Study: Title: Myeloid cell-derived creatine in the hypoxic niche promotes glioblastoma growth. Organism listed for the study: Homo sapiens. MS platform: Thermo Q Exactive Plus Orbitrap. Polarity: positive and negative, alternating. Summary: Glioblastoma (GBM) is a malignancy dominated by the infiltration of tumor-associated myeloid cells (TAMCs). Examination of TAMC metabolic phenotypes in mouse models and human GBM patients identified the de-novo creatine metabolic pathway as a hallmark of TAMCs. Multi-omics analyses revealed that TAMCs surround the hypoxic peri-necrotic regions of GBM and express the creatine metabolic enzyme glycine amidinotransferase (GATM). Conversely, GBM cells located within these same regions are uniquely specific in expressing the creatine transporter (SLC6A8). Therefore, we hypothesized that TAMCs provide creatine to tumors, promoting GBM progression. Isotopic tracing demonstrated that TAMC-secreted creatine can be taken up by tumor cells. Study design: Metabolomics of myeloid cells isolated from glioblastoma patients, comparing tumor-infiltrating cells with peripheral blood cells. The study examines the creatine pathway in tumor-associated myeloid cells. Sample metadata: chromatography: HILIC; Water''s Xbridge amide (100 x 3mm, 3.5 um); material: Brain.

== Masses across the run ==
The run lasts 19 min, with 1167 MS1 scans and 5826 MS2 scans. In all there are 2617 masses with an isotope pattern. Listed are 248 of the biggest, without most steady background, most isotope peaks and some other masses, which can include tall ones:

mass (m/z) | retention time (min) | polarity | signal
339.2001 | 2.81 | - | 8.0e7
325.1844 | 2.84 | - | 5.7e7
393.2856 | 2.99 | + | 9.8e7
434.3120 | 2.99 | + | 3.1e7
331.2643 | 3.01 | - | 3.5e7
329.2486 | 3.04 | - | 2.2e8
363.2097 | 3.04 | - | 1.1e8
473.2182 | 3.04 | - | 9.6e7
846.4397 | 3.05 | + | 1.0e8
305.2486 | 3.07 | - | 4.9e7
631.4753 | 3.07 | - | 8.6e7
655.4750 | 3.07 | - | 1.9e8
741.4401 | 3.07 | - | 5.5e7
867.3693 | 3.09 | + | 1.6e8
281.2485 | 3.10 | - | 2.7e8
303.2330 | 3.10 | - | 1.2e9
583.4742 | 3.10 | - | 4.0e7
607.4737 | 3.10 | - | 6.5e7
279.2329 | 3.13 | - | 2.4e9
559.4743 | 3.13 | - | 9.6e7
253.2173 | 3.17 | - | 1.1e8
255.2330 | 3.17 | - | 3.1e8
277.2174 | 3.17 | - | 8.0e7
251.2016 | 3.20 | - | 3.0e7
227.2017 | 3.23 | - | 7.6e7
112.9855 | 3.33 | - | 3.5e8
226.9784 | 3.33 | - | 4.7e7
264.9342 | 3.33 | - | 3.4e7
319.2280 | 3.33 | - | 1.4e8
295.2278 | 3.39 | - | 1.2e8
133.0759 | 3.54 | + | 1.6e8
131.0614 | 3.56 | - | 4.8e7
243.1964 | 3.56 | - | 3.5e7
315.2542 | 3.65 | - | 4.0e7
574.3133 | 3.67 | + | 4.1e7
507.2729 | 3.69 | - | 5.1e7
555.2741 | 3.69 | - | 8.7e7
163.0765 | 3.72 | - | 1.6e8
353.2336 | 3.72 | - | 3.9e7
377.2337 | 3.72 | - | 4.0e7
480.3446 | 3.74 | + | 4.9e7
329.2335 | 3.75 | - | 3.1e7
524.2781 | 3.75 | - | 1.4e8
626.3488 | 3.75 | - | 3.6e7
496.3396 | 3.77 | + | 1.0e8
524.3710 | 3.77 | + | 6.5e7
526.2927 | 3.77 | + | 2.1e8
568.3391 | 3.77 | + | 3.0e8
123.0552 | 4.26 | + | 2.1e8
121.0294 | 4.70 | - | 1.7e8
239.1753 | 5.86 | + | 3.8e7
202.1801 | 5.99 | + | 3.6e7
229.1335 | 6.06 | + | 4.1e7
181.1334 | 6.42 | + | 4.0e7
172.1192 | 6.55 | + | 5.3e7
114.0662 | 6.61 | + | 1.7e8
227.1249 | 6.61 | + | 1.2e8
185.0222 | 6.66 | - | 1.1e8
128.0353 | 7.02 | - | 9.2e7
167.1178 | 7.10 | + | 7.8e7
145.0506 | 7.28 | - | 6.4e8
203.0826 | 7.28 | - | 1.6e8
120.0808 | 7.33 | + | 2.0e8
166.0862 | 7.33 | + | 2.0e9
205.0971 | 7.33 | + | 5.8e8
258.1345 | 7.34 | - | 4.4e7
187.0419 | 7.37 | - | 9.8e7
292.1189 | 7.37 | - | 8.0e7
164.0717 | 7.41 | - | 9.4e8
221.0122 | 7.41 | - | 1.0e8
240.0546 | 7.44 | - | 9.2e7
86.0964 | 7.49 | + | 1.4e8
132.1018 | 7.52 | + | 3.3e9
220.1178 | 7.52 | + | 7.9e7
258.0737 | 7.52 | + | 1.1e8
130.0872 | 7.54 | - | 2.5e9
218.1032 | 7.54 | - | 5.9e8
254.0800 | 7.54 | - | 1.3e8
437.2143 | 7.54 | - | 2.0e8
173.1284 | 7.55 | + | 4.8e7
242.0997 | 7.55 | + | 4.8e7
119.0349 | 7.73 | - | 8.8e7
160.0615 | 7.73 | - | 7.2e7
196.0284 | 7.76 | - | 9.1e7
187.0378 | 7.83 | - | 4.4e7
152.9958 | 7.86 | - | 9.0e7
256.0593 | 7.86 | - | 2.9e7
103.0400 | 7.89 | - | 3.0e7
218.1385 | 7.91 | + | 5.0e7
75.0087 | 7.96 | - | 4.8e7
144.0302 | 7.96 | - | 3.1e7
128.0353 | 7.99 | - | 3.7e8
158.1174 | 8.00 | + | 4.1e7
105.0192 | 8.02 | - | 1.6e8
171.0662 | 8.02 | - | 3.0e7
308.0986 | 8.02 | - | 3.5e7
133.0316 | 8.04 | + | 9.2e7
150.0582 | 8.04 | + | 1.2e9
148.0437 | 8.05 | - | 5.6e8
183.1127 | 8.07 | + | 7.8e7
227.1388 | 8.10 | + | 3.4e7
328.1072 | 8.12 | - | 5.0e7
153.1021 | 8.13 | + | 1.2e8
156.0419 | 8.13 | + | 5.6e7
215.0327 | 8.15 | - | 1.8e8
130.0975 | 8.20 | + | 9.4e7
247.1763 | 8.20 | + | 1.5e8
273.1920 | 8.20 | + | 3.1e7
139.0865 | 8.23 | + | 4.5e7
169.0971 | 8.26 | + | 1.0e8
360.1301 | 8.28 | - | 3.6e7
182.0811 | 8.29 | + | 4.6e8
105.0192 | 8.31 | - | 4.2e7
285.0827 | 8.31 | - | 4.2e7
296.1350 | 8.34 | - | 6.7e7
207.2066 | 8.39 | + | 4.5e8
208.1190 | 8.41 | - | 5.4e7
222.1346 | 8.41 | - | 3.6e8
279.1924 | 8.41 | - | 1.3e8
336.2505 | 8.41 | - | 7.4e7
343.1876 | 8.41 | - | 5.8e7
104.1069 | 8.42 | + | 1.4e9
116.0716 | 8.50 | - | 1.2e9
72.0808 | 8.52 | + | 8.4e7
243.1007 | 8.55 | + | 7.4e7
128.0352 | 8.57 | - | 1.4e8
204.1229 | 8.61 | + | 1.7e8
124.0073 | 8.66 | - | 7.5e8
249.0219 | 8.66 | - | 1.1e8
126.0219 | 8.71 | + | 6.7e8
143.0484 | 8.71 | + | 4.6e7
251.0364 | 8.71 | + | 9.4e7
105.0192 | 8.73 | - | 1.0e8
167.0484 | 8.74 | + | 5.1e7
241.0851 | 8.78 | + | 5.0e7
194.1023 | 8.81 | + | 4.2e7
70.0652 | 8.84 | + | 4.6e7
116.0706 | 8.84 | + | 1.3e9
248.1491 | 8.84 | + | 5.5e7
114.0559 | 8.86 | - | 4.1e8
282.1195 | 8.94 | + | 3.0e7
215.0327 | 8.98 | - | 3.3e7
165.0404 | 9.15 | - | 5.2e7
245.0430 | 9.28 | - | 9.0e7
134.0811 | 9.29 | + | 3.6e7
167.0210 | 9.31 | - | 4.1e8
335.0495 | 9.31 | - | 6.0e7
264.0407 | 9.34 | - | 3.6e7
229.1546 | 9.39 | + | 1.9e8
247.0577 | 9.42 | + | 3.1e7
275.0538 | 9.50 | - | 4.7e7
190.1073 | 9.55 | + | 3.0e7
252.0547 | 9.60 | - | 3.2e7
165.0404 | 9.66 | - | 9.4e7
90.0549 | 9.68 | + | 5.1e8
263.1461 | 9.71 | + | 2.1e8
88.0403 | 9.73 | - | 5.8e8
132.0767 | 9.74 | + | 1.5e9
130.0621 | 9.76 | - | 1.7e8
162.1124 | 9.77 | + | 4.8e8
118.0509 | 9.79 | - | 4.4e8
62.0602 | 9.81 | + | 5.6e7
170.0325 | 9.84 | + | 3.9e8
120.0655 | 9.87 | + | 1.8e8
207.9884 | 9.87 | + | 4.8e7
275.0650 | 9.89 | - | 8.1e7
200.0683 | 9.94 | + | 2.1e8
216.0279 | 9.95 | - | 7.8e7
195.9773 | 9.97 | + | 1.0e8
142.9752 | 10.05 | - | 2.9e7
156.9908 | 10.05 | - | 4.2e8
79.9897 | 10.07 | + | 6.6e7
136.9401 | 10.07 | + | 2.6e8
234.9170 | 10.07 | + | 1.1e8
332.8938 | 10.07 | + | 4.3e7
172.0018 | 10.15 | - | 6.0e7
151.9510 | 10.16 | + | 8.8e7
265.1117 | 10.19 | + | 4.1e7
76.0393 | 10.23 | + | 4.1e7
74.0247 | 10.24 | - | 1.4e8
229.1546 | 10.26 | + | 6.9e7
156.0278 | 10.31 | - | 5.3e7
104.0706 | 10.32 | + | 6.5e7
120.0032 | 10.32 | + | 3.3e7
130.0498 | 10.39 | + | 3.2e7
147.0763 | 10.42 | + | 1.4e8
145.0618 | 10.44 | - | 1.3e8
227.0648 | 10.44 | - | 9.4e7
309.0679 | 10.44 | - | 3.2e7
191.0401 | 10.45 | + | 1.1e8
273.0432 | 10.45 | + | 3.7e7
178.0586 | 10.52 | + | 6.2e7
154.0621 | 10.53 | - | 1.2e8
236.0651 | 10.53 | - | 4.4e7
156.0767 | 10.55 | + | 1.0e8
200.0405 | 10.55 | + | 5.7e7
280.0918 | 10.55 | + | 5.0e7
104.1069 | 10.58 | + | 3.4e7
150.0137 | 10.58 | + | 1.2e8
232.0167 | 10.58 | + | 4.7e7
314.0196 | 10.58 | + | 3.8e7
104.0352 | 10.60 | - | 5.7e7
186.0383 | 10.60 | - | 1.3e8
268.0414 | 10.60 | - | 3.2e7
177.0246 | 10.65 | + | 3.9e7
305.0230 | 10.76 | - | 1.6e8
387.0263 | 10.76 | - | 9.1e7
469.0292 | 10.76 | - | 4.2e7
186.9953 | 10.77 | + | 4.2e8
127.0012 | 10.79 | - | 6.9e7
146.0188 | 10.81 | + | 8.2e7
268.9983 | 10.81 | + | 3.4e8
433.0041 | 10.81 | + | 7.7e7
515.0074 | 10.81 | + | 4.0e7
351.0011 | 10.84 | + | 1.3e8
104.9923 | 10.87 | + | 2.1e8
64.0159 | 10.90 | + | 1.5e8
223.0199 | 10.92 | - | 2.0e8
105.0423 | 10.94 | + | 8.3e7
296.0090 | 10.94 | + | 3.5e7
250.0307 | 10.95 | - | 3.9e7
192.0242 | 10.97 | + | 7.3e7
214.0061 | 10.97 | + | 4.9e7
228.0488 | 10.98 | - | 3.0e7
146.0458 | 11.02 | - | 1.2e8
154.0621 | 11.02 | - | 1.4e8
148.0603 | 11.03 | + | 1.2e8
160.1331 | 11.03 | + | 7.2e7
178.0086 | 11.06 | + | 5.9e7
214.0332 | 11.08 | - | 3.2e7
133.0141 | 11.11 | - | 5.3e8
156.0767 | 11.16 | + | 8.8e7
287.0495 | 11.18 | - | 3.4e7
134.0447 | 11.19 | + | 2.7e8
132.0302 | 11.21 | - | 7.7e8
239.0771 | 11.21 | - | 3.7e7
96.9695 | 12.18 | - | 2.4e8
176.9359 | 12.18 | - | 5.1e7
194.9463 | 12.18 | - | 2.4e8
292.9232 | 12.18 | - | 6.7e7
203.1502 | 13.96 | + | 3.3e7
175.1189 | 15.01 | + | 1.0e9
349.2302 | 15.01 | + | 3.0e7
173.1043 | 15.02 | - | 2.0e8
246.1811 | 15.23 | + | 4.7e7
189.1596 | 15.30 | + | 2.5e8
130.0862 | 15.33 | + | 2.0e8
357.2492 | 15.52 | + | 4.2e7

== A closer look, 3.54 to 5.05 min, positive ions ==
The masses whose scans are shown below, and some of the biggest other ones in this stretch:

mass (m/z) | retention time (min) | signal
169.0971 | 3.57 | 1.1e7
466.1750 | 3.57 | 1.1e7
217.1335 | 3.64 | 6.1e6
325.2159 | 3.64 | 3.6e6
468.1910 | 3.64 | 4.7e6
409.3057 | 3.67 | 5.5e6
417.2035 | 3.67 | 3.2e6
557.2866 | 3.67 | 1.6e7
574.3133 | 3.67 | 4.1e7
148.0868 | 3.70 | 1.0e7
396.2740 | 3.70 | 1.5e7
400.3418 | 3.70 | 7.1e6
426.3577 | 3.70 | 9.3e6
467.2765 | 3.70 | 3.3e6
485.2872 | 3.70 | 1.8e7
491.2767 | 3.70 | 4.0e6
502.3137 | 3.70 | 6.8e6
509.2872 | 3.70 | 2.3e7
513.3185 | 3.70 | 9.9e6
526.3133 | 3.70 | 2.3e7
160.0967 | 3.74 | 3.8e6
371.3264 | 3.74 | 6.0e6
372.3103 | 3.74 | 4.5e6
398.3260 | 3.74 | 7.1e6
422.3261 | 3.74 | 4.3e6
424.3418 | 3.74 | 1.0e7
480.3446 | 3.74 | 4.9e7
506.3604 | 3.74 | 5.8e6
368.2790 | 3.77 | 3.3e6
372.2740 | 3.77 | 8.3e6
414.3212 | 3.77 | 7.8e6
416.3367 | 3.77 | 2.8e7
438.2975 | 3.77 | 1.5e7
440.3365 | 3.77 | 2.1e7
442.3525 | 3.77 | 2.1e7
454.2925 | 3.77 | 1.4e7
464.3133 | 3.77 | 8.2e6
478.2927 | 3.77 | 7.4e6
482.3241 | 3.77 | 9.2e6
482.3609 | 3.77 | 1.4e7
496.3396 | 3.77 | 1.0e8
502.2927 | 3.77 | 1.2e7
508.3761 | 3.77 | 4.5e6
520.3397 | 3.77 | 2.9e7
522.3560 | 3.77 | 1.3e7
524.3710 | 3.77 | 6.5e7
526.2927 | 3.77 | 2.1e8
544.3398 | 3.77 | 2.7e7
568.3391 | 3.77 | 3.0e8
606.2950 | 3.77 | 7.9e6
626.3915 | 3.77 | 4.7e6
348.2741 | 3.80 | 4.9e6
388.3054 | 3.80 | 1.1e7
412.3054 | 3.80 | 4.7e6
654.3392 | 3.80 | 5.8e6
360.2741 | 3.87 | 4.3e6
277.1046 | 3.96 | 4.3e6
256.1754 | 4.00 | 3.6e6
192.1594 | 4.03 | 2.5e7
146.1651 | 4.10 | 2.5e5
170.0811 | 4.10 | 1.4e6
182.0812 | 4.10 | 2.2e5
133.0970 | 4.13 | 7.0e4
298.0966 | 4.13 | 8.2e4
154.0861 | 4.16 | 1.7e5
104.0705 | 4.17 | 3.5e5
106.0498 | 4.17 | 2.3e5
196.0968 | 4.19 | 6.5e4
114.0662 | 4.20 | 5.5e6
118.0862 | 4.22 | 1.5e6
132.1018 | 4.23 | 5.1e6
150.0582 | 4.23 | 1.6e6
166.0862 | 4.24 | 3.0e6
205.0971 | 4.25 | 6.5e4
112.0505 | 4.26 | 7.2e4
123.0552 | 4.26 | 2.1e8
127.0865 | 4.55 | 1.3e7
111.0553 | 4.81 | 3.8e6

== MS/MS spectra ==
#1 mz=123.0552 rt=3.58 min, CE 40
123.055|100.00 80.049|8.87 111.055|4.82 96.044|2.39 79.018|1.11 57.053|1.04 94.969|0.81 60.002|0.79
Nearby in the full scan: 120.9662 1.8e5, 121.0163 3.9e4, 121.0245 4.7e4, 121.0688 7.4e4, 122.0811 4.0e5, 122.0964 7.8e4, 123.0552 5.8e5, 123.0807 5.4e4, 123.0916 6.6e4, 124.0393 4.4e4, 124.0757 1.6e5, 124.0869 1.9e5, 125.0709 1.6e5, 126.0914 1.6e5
[M+H]+ of C6H6N2O; best candidate, uncertain: Nicotinamide, NC(=O)c1cccnc1. Class: Pyridines and derivatives.
Fragment ions: m/z 123.055 C6H7N2O+ precursor; m/z 96.044 C5H6NO+ (loss of HCN); m/z 80.049 C5H6N+ (loss of HNCO); m/z 79.018 C5H3O+ (loss of CH4N2)
Chance of each structure for C6H6N2O [M+H]+: 61% Nicotinamide, NC(=O)c1cccnc1; 30% Isonicotinamide, NC(=O)c1ccncc1; 9% not listed

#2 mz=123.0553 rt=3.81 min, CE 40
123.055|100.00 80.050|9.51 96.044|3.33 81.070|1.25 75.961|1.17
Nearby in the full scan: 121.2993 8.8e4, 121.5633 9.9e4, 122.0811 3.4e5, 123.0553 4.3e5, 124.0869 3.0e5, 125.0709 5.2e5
[M+H]+ of C6H6N2O; a weak lead is Nicotinamide, NC(=O)c1cccnc1 or something close to it. Class: Pyridines and derivatives.
Fragment ions: m/z 123.055 C6H7N2O+ precursor; m/z 96.044 C5H6NO+ (loss of HCN); m/z 80.050 C5H6N+ (loss of HNCO)
Chance of each structure for C6H6N2O [M+H]+: 45% Nicotinamide, NC(=O)c1cccnc1; 5% Isonicotinamide, NC(=O)c1ccncc1; 50% not listed

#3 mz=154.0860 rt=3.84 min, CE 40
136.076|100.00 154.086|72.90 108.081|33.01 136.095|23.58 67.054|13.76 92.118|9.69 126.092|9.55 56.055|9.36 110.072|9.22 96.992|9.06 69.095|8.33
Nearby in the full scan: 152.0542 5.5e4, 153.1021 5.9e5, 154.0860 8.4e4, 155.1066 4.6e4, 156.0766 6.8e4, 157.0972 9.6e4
Ion C8H12NO2+, likely [M+H]+ of C8H11NO2; structure open.
Fragment ions: m/z 154.086 C8H12NO2+ precursor; m/z 136.076 C8H10NO+ (loss of H2O); m/z 126.092 C7H12NO+ (loss of CO); m/z 108.081 C7H10N+ (loss of CH2O2); m/z 67.054 C5H7+ (loss of C3H5NO2)
Chance of each structure for C8H11NO2 [M+H]+: 44% 4-Deoxypyridoxine, Cc1ncc(CO)c(C)c1O; 56% not listed

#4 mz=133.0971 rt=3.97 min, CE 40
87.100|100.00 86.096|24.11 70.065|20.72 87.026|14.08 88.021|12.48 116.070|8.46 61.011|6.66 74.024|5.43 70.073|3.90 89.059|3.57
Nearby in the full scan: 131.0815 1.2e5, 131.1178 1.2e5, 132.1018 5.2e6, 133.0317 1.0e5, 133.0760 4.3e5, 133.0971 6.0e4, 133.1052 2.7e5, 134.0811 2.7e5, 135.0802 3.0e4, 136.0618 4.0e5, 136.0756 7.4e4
Composition C5H13N2O2+; not identified further. The spectrum may be mixed.

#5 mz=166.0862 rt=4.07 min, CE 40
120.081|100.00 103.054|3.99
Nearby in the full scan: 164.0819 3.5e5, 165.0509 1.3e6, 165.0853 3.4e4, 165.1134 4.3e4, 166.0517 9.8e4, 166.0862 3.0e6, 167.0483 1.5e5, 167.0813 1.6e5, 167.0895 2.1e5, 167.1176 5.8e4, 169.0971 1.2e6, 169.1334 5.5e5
Level 2: Phenylalanine | C9H11NO2 | [M+H]+ | NC(Cc1ccccc1)C(=O)O Regioisomers cannot be ruled out by MS2.
Fragment ions: m/z 120.081 C8H10N+ (loss of CH2O2); m/z 103.054 C8H7+ (loss of CH5NO2)

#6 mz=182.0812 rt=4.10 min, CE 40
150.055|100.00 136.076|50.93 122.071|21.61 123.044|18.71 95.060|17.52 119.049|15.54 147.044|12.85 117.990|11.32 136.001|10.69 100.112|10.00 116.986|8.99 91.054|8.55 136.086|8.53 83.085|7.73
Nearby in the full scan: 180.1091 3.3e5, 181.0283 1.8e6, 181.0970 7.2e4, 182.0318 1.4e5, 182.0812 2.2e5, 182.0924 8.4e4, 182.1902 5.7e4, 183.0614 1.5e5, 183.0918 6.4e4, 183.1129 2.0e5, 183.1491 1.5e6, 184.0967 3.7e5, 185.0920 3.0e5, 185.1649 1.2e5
Composition C9H12NO3+; not identified further.
Fragment ions: m/z 150.055 C8H8NO2+ (loss of CH4O); m/z 147.044 C9H7O2+ (loss of H2O + NH3); m/z 136.076 C8H10NO+ (loss of CH2O2); m/z 123.044 C7H7O2+ (loss of C2H5NO); m/z 119.049 C8H7O+ (loss of CH5NO2); m/z 91.054 C7H7+ (loss of C2H5NO3); m/z 83.085 C6H11+ (loss of C3HNO3)

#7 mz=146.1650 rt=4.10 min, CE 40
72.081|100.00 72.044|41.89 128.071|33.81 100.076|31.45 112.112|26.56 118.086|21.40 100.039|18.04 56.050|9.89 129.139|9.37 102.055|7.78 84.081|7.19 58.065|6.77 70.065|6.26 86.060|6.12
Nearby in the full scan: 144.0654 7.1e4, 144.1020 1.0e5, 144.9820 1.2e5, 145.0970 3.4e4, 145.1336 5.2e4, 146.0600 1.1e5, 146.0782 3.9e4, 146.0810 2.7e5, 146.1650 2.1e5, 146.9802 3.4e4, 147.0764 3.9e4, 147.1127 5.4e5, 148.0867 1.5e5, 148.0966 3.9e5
Ion C7H20N3+, likely [M+H]+ of C7H19N3; structure open. The spectrum may be mixed.

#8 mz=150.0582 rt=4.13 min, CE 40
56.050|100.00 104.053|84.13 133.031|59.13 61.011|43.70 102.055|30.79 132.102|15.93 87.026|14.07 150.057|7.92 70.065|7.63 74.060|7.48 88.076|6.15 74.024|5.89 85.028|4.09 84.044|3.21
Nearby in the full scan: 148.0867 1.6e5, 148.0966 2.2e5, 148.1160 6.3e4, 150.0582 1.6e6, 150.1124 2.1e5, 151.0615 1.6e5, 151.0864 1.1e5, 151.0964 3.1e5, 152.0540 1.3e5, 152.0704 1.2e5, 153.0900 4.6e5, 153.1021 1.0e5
Putatively Methionine (C5H11NO2S, [M+H]+): CSCCC(N)C(=O)O. Belongs to Organic acids and derivatives > Carboxylic acids and derivatives.
Fragment ions: m/z 150.057 C5H12NO2S+ precursor; m/z 133.031 C5H9O2S+ (loss of NH3); m/z 104.053 C4H10NS+ (loss of CH2O2); m/z 102.055 C4H8NO2+ (loss of CH4S); m/z 87.026 C4H7S+ (loss of CH5NO2); m/z 85.028 C4H5O2+; m/z 84.044 C4H6NO+; m/z 74.060 C3H8NO+ (loss of C2H4OS); m/z 74.024 C2H4NO2+ (loss of C3H8S); m/z 61.011 C2H5S+ (loss of C3H7NO2); m/z 56.050 C3H6N+ (loss of C2H6O2S)

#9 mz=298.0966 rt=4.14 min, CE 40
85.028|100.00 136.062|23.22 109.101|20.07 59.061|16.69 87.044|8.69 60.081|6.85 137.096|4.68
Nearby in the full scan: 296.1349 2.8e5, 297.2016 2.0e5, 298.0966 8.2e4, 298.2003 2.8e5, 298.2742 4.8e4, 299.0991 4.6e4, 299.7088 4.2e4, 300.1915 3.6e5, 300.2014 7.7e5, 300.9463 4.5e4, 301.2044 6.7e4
Fragments with one fitting formula: 136.062 C5H6N5+, 109.101 C8H13+, 87.044 C4H7O2+, 85.028 C4H5O2+, 60.081 C3H10N+, 59.061 C2H7N2+. Commonly read as 136.062 (protonated adenine), 85.028 (the acylcarnitine marker), though other structures fit. The spectrum may be mixed.

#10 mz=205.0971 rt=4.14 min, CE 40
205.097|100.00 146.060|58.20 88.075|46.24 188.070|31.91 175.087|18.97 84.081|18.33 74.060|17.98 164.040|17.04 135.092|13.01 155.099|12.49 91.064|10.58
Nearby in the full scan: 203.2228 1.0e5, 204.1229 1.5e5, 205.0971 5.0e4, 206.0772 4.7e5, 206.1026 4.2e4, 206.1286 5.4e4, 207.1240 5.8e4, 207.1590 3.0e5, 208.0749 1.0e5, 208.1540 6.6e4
Mass differences fit NH3 to 188.070, CH2O to 175.087. Fragments with one fitting formula: 84.081 C5H10N+. Commonly read as 84.081 (lysine or pipecolate immonium), though other structures fit.

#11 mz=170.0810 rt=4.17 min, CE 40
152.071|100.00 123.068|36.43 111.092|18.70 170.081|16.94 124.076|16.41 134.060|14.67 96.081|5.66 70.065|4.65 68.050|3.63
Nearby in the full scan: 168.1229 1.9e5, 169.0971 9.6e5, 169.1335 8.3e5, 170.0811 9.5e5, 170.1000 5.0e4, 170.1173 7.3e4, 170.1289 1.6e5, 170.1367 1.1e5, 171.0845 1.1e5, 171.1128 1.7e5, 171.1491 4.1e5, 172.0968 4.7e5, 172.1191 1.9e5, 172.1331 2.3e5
Likely pyridoxine, Cc1ncc(CO)c(CO)c1O (C8H11NO3, [M+H]+). Class: Pyridines and derivatives.
Fragment ions: m/z 170.081 C8H12NO3+ precursor; m/z 152.071 C8H10NO2+ (loss of H2O); m/z 134.060 C8H8NO+ (loss of 2 H2O); m/z 124.076 C7H10NO+ (loss of CH2O2); m/z 123.068 C7H9NO+•; m/z 96.081 C6H10N+ (loss of C2H2O3); m/z 70.065 C4H8N+
Chance of each structure for C8H11NO3 [M+H]+: 70% pyridoxine, Cc1ncc(CO)c(CO)c1O; 30% not listed

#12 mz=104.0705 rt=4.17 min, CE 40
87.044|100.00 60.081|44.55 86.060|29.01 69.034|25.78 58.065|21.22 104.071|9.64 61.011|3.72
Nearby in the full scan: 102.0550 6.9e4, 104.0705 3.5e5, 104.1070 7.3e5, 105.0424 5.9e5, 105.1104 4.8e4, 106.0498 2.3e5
Ion C4H10NO2+, likely [M+H]+ of C4H9NO2; structure open.
Fragment ions: m/z 104.071 C4H10NO2+ precursor; m/z 87.044 C4H7O2+ (loss of NH3); m/z 86.060 C4H8NO+ (loss of H2O); m/z 69.034 C4H5O+ (loss of H2O + NH3); m/z 60.081 C3H10N+ (loss of CO2); m/z 58.065 C3H8N+ (loss of CH2O2)
Chance of each structure for C4H9NO2 [M+H]+: 29% gamma-Aminobutyric acid, NCCCC(=O)O; 4% 3-Aminobutanoic acid, CC(N)CC(=O)O; 67% not listed

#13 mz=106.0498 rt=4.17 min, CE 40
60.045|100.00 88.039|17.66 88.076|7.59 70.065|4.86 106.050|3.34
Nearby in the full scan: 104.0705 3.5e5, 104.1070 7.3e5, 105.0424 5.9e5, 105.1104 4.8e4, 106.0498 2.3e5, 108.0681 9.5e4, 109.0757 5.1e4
Composition C3H8NO3+; not identified further. Class: Carboxylic acids and derivatives.
Fragment ions: m/z 106.050 C3H8NO3+ precursor; m/z 88.039 C3H6NO2+ (loss of H2O); m/z 60.045 C2H6NO+ (loss of CH2O2)

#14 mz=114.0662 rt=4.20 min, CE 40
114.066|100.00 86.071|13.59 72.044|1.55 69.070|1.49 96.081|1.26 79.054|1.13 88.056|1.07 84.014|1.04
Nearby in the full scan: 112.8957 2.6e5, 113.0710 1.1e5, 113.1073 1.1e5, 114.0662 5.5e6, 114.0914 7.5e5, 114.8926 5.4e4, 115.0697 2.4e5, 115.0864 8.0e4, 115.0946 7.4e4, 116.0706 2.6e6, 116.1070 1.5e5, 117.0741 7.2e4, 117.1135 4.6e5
[M+H]+ of C4H7N3O; a weak lead is Creatinine, CN1CC(=O)NC1=N or something close to it. Class: Carboxylic acids and derivatives.
Fragment ions: m/z 114.066 C4H8N3O+ precursor; m/z 86.071 C3H8N3+ (loss of CO); m/z 72.044 C3H6NO+ (loss of CH2N2)
Chance of each structure: 26% Creatinine, CN1CC(=O)NC1=N as [M+H]+; 7% Creatine, CN(CC(=O)O)C(=N)N as [M+H-H2O]+; 67% not listed

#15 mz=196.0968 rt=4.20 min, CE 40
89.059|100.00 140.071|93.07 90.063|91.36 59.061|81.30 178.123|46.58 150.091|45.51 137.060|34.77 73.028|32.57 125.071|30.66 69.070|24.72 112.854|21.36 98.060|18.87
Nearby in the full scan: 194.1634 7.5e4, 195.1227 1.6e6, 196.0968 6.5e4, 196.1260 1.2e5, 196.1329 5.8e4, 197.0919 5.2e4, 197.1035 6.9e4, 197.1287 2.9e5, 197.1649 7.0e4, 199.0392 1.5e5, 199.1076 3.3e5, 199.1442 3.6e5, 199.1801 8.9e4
Composition C10H14NO3+; not identified further.
Fragment ions: m/z 150.091 C9H12NO+ (loss of CH2O2); m/z 140.071 C7H10NO2+ (loss of C3H4O); m/z 137.060 C8H9O2+ (loss of C2H5NO); m/z 98.060 C5H8NO+ (loss of C5H6O2); m/z 89.059 C4H9O2+; m/z 73.028 C3H5O2+; m/z 69.070 C5H9+

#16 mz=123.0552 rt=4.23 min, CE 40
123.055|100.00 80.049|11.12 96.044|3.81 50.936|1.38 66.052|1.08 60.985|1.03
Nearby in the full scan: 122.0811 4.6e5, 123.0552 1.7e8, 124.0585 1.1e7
Ion C6H7N2O+, likely [M+H]+ of C6H6N2O; structure open.
Fragment ions: m/z 123.055 C6H7N2O+ precursor; m/z 96.044 C5H6NO+ (loss of HCN); m/z 80.049 C5H6N+ (loss of HNCO)
Chance of each structure for C6H6N2O [M+H]+: 48% Nicotinamide, NC(=O)c1cccnc1; 37% Isonicotinamide, NC(=O)c1ccncc1; 15% not listed

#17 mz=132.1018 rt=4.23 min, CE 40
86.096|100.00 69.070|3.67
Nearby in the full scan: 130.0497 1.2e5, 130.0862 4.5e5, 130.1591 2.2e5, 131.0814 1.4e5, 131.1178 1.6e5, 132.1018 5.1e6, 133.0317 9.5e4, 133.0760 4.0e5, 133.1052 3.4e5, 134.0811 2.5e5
[M+H]+ of C6H13NO2; a weak lead is Isoleucine, CCC(C)C(N)C(=O)O or something close to it. Class: Carboxylic acids and derivatives.
Fragment ions: m/z 86.096 C5H12N+ (loss of CH2O2)

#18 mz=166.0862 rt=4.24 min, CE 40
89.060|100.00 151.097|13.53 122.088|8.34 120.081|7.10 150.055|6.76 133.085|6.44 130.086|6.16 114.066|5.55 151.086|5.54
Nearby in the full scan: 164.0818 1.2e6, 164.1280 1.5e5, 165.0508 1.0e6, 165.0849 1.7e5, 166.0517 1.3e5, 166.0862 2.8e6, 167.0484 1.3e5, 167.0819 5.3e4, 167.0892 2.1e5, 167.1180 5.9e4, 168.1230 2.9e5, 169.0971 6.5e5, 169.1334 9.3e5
Composition C9H12NO2+; not identified further.
Fragment ions: m/z 150.055 C8H8NO2+ (loss of CH4); m/z 120.081 C8H10N+ (loss of CH2O2)

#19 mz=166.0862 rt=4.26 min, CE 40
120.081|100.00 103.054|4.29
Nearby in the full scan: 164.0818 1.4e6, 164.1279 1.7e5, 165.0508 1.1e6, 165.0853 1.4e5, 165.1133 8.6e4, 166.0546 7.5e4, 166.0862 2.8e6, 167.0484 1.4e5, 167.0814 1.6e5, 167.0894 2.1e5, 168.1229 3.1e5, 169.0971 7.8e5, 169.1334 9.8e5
[M+H]+ of C9H11NO2: Phenylalanine, NC(Cc1ccccc1)C(=O)O. Class: Carboxylic acids and derivatives.
Fragment ions: m/z 120.081 C8H10N+ phenylalanine immonium; m/z 103.054 C8H7+ (loss of CH5NO2)
Chance of each structure for C9H11NO2 [M+H]+: 94% Phenylalanine, NC(Cc1ccccc1)C(=O)O; 6% not listed

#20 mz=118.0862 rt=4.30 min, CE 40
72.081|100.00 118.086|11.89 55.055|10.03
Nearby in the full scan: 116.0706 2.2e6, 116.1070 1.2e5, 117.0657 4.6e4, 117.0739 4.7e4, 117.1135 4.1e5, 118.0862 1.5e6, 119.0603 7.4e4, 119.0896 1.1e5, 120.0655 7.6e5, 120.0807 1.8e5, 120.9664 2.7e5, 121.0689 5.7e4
Composition C5H12NO2+; not identified further.
Fragment ions: m/z 118.086 C5H12NO2+ precursor; m/z 72.081 C4H10N+ (loss of CH2O2); m/z 55.055 C4H7+ (loss of CH5NO2)

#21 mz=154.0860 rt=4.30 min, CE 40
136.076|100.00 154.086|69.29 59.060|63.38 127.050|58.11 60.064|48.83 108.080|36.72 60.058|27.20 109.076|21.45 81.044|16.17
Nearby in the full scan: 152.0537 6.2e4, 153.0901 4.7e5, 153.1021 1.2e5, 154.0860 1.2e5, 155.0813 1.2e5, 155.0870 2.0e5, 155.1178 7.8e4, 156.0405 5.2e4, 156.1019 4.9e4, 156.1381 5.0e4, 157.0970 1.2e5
Mass differences fit H2O to 136.076, CH2O2 to 108.080. Fragments with one fitting formula: 136.076 C8H10NO+, 109.076 C6H9N2+, 108.080 C7H10N+, 81.044 C4H5N2+, 59.060 C2H7N2+. Commonly read as 136.076 (tyrosine immonium), though other structures fit.

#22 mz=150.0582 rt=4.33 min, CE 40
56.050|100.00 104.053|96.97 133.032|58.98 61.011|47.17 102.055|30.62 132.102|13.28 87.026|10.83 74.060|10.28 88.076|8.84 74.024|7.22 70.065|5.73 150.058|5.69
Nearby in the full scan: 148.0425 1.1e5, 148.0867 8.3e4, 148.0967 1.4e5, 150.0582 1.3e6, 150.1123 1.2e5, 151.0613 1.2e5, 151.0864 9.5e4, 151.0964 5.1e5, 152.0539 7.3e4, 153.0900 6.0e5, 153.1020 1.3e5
Level 2: Methionine | C5H11NO2S | [M+H]+ | CSCCC(N)C(=O)O. (Carboxylic acids and derivatives).
Fragment ions: m/z 150.058 C5H12NO2S+ precursor; m/z 133.032 C5H9O2S+ (loss of NH3); m/z 104.053 C4H10NS+ (loss of CH2O2); m/z 102.055 C4H8NO2+ (loss of CH4S); m/z 87.026 C4H7S+ (loss of CH5NO2); m/z 74.060 C3H8NO+ (loss of C2H4OS); m/z 74.024 C2H4NO2+ (loss of C3H8S); m/z 61.011 C2H5S+ (loss of C3H7NO2); m/z 56.050 C3H6N+ (loss of C2H6O2S)

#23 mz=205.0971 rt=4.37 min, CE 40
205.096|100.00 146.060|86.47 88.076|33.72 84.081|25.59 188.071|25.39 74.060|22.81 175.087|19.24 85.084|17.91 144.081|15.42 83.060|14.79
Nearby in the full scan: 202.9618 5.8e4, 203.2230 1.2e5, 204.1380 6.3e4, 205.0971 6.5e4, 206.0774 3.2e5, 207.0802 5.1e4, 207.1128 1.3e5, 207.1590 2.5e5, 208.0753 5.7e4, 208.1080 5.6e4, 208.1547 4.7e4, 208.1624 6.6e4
Composition C11H13N2O2+; not identified further.
Fragment ions: m/z 205.096 C11H13N2O2+ precursor; m/z 188.071 C11H10NO2+ (loss of NH3); m/z 175.087 C10H11N2O+ (loss of CH2O); m/z 146.060 C9H8NO+ (loss of C2H5NO); m/z 144.081 C10H10N+ (loss of CH3NO2); m/z 84.081 C5H10N+; m/z 83.060 C4H7N2+; m/z 74.060 C3H8NO+
Chance of each structure for C11H12N2O2 [M+H]+: 16% Tryptophan, NC(Cc1c[nH]c2ccccc12)C(=O)O; 84% not listed

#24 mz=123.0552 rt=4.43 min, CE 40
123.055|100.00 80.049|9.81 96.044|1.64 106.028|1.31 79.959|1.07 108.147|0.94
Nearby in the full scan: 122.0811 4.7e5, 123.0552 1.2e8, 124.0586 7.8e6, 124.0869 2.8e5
[M+H]+ of C6H6N2O: Nicotinamide, NC(=O)c1cccnc1. Class: Pyridines and derivatives.
Fragment ions: m/z 123.055 C6H7N2O+ precursor; m/z 106.028 C6H4NO+ (loss of NH3); m/z 96.044 C5H6NO+ (loss of HCN); m/z 80.049 C5H6N+ (loss of HNCO)
Chance of each structure for C6H6N2O [M+H]+: 90% Nicotinamide, NC(=O)c1cccnc1; 10% not listed

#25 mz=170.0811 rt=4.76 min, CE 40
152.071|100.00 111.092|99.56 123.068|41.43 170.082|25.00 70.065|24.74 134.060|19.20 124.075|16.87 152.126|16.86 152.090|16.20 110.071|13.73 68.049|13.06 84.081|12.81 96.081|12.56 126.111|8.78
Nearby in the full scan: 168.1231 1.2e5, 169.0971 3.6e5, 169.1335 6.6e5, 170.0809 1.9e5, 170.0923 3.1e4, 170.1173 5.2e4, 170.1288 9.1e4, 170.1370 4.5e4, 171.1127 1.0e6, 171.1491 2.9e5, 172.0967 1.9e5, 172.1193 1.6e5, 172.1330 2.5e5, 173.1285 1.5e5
Ion C8H12NO3+, likely [M+H]+ of C8H11NO3; structure open.
Fragment ions: m/z 170.082 C8H12NO3+ precursor; m/z 152.071 C8H10NO2+ (loss of H2O); m/z 134.060 C8H8NO+ (loss of 2 H2O); m/z 124.075 C7H10NO+ (loss of CH2O2); m/z 123.068 C7H9NO+•; m/z 96.081 C6H10N+ (loss of C2H2O3); m/z 84.081 C5H10N+ (loss of C3H2O3); m/z 70.065 C4H8N+; m/z 68.049 C4H6N+
Chance of each structure for C8H11NO3 [M+H]+: 18% pyridoxine, Cc1ncc(CO)c(CO)c1O; 4% Norepinephrine, NCC(O)c1ccc(O)c(O)c1; 78% not listed

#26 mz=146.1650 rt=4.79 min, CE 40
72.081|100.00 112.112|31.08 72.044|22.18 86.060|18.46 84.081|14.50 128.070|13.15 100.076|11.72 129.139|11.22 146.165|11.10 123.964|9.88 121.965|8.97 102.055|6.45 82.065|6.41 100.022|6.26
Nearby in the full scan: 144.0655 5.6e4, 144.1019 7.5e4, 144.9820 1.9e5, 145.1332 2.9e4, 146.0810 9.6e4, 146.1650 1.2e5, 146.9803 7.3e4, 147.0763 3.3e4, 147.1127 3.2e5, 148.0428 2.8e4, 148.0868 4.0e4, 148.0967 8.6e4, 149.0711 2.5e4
Likely spermidine, NCCCCNCCCN (C7H19N3, [M+H]+). Class: Organonitrogen compounds. A better scan would help confirm this.
Fragment ions: m/z 146.165 C7H20N3+ precursor; m/z 129.139 C7H17N2+ (loss of NH3); m/z 72.081 C4H10N+ (piece *CCCCN)
Chance of each structure for C7H19N3 [M+H]+: 85% spermidine, NCCCCNCCCN; 15% not listed

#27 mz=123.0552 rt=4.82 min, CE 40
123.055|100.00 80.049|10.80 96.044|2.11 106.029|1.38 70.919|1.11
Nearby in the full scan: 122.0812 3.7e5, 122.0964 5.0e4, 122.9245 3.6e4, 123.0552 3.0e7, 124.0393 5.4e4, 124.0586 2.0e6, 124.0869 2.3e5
Likely Nicotinamide, NC(=O)c1cccnc1 (C6H6N2O, [M+H]+). Class: Pyridines and derivatives.
Fragment ions: m/z 123.055 C6H7N2O+ precursor; m/z 106.029 C6H4NO+ (loss of NH3); m/z 96.044 C5H6NO+ (loss of HCN); m/z 80.049 C5H6N+ (loss of HNCO)
Chance of each structure for C6H6N2O [M+H]+: 87% Nicotinamide, NC(=O)c1cccnc1; 13% not listed

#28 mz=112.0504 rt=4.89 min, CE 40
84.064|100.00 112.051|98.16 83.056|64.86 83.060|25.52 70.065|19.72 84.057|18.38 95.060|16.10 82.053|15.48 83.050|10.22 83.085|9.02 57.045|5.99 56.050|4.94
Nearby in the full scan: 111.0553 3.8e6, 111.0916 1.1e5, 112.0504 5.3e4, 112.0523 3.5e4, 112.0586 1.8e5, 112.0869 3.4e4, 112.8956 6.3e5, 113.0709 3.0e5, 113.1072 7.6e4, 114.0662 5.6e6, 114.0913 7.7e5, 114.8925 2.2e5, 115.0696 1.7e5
Fragments with one fitting formula: 57.045 C2H5N2+. The spectrum may be mixed.

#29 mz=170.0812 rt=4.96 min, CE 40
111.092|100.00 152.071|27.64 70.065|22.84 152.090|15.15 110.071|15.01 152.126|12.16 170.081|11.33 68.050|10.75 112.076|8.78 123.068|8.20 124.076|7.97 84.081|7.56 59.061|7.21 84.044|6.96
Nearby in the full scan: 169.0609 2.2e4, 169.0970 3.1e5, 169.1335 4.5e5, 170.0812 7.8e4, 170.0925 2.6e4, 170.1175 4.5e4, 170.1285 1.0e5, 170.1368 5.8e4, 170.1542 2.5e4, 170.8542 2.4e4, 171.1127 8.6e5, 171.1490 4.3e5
Ion C8H12NO3+, likely [M+H]+ of C8H11NO3; structure open. The spectrum may be mixed.

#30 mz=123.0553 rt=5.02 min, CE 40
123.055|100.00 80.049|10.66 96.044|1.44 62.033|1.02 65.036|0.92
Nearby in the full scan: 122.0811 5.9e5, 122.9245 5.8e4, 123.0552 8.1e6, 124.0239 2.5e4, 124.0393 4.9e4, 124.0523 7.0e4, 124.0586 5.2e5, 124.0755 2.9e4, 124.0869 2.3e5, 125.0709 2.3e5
Ion C6H7N2O+, likely [M+H]+ of C6H6N2O; structure open.
Fragment ions: m/z 123.055 C6H7N2O+ precursor; m/z 96.044 C5H6NO+ (loss of HCN); m/z 80.049 C5H6N+ (loss of HNCO)
Chance of each structure for C6H6N2O [M+H]+: 48% Nicotinamide, NC(=O)c1cccnc1; 25% Isonicotinamide, NC(=O)c1ccncc1; 27% not listed

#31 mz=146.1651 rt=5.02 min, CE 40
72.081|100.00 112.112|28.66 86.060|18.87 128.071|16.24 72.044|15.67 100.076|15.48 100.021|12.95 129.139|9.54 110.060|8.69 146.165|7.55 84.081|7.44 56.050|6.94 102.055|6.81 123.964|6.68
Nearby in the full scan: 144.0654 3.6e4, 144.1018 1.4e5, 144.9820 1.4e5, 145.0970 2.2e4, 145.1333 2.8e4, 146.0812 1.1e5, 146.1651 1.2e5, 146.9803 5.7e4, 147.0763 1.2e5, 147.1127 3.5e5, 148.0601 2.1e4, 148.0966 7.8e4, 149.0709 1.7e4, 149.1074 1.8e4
[M+H]+ of C7H19N3: spermidine, NCCCCNCCCN, or an isomer much like it.

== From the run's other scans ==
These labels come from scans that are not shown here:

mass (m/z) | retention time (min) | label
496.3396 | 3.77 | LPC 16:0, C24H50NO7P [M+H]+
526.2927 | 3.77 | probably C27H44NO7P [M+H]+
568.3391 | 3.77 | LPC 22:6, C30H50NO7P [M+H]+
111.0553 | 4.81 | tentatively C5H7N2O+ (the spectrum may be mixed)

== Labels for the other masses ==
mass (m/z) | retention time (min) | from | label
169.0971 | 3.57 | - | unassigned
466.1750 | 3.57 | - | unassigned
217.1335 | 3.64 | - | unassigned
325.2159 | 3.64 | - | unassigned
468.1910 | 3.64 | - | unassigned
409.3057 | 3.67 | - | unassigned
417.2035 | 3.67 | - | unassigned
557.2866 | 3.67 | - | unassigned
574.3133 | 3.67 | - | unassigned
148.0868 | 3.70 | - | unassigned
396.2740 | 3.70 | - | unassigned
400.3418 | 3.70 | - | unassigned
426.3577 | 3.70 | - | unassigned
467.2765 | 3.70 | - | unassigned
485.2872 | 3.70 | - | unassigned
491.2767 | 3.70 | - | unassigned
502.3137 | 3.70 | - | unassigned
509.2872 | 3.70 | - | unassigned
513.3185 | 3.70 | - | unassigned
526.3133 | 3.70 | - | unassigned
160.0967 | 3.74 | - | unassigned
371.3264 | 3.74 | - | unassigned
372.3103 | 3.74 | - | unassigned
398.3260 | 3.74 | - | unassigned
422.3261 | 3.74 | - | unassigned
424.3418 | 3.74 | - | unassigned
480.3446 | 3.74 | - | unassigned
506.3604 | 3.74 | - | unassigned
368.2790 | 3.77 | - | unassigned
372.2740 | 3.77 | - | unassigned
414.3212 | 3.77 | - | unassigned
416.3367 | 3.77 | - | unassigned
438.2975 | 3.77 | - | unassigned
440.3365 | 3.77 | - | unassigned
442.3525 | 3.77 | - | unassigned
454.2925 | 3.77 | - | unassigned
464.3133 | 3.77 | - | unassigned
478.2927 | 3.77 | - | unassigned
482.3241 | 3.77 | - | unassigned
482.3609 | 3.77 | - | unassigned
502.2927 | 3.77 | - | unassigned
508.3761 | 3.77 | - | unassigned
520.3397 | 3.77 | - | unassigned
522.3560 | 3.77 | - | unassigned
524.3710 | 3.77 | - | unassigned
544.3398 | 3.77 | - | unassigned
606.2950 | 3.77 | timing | probably [M+K]+ of the molecule that gives 568.3391 (LPC 22:6)
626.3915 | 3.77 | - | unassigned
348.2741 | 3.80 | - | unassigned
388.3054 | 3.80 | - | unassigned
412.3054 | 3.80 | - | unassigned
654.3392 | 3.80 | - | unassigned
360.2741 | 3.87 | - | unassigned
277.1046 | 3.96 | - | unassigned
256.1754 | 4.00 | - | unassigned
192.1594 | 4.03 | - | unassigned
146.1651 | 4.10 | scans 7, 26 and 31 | likely spermidine, C7H19N3 [M+H]+
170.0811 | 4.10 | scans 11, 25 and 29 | likely pyridoxine, C8H11NO3 [M+H]+
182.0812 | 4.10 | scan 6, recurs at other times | C9H12NO3+ (perhaps background, or a peak's tail)
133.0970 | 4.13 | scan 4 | probably C5H13N2O2+ (the spectrum may be mixed)
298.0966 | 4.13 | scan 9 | unassigned
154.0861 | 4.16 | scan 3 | probably C8H11NO2 [M+H]+
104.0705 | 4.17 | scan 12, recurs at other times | probably C4H9NO2 [M+H]+ (perhaps background, or a peak's tail)
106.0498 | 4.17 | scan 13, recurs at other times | C3H8NO3+ (perhaps background, or a peak's tail)
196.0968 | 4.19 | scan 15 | C10H14NO3+
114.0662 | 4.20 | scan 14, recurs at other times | tentatively Creatinine or an isomer, C4H7N3O [M+H]+ (perhaps background, or a peak's tail)
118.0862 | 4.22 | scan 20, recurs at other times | C5H12NO2+ (perhaps background, or a peak's tail)
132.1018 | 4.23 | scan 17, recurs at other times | tentatively Isoleucine or an isomer, C6H13NO2 [M+H]+ (perhaps background, or a peak's tail)
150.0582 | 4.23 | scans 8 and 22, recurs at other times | putatively Methionine, C5H11NO2S [M+H]+ (perhaps background, or a peak's tail)
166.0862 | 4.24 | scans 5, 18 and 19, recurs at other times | putatively Phenylalanine, C9H11NO2 [M+H]+ (perhaps background, or a peak's tail)
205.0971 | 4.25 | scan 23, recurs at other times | C11H13N2O2+ (perhaps background, or a peak's tail)
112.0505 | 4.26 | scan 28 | unassigned
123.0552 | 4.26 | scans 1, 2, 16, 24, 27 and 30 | Nicotinamide, C6H6N2O [M+H]+
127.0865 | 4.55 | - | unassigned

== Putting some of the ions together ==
- At 3.77 min, 2 masses probably come from one molecule, LPC 22:6 (C30H50NO7P): 568.3391 [M+H]+ and 606.2950 [M+K]+.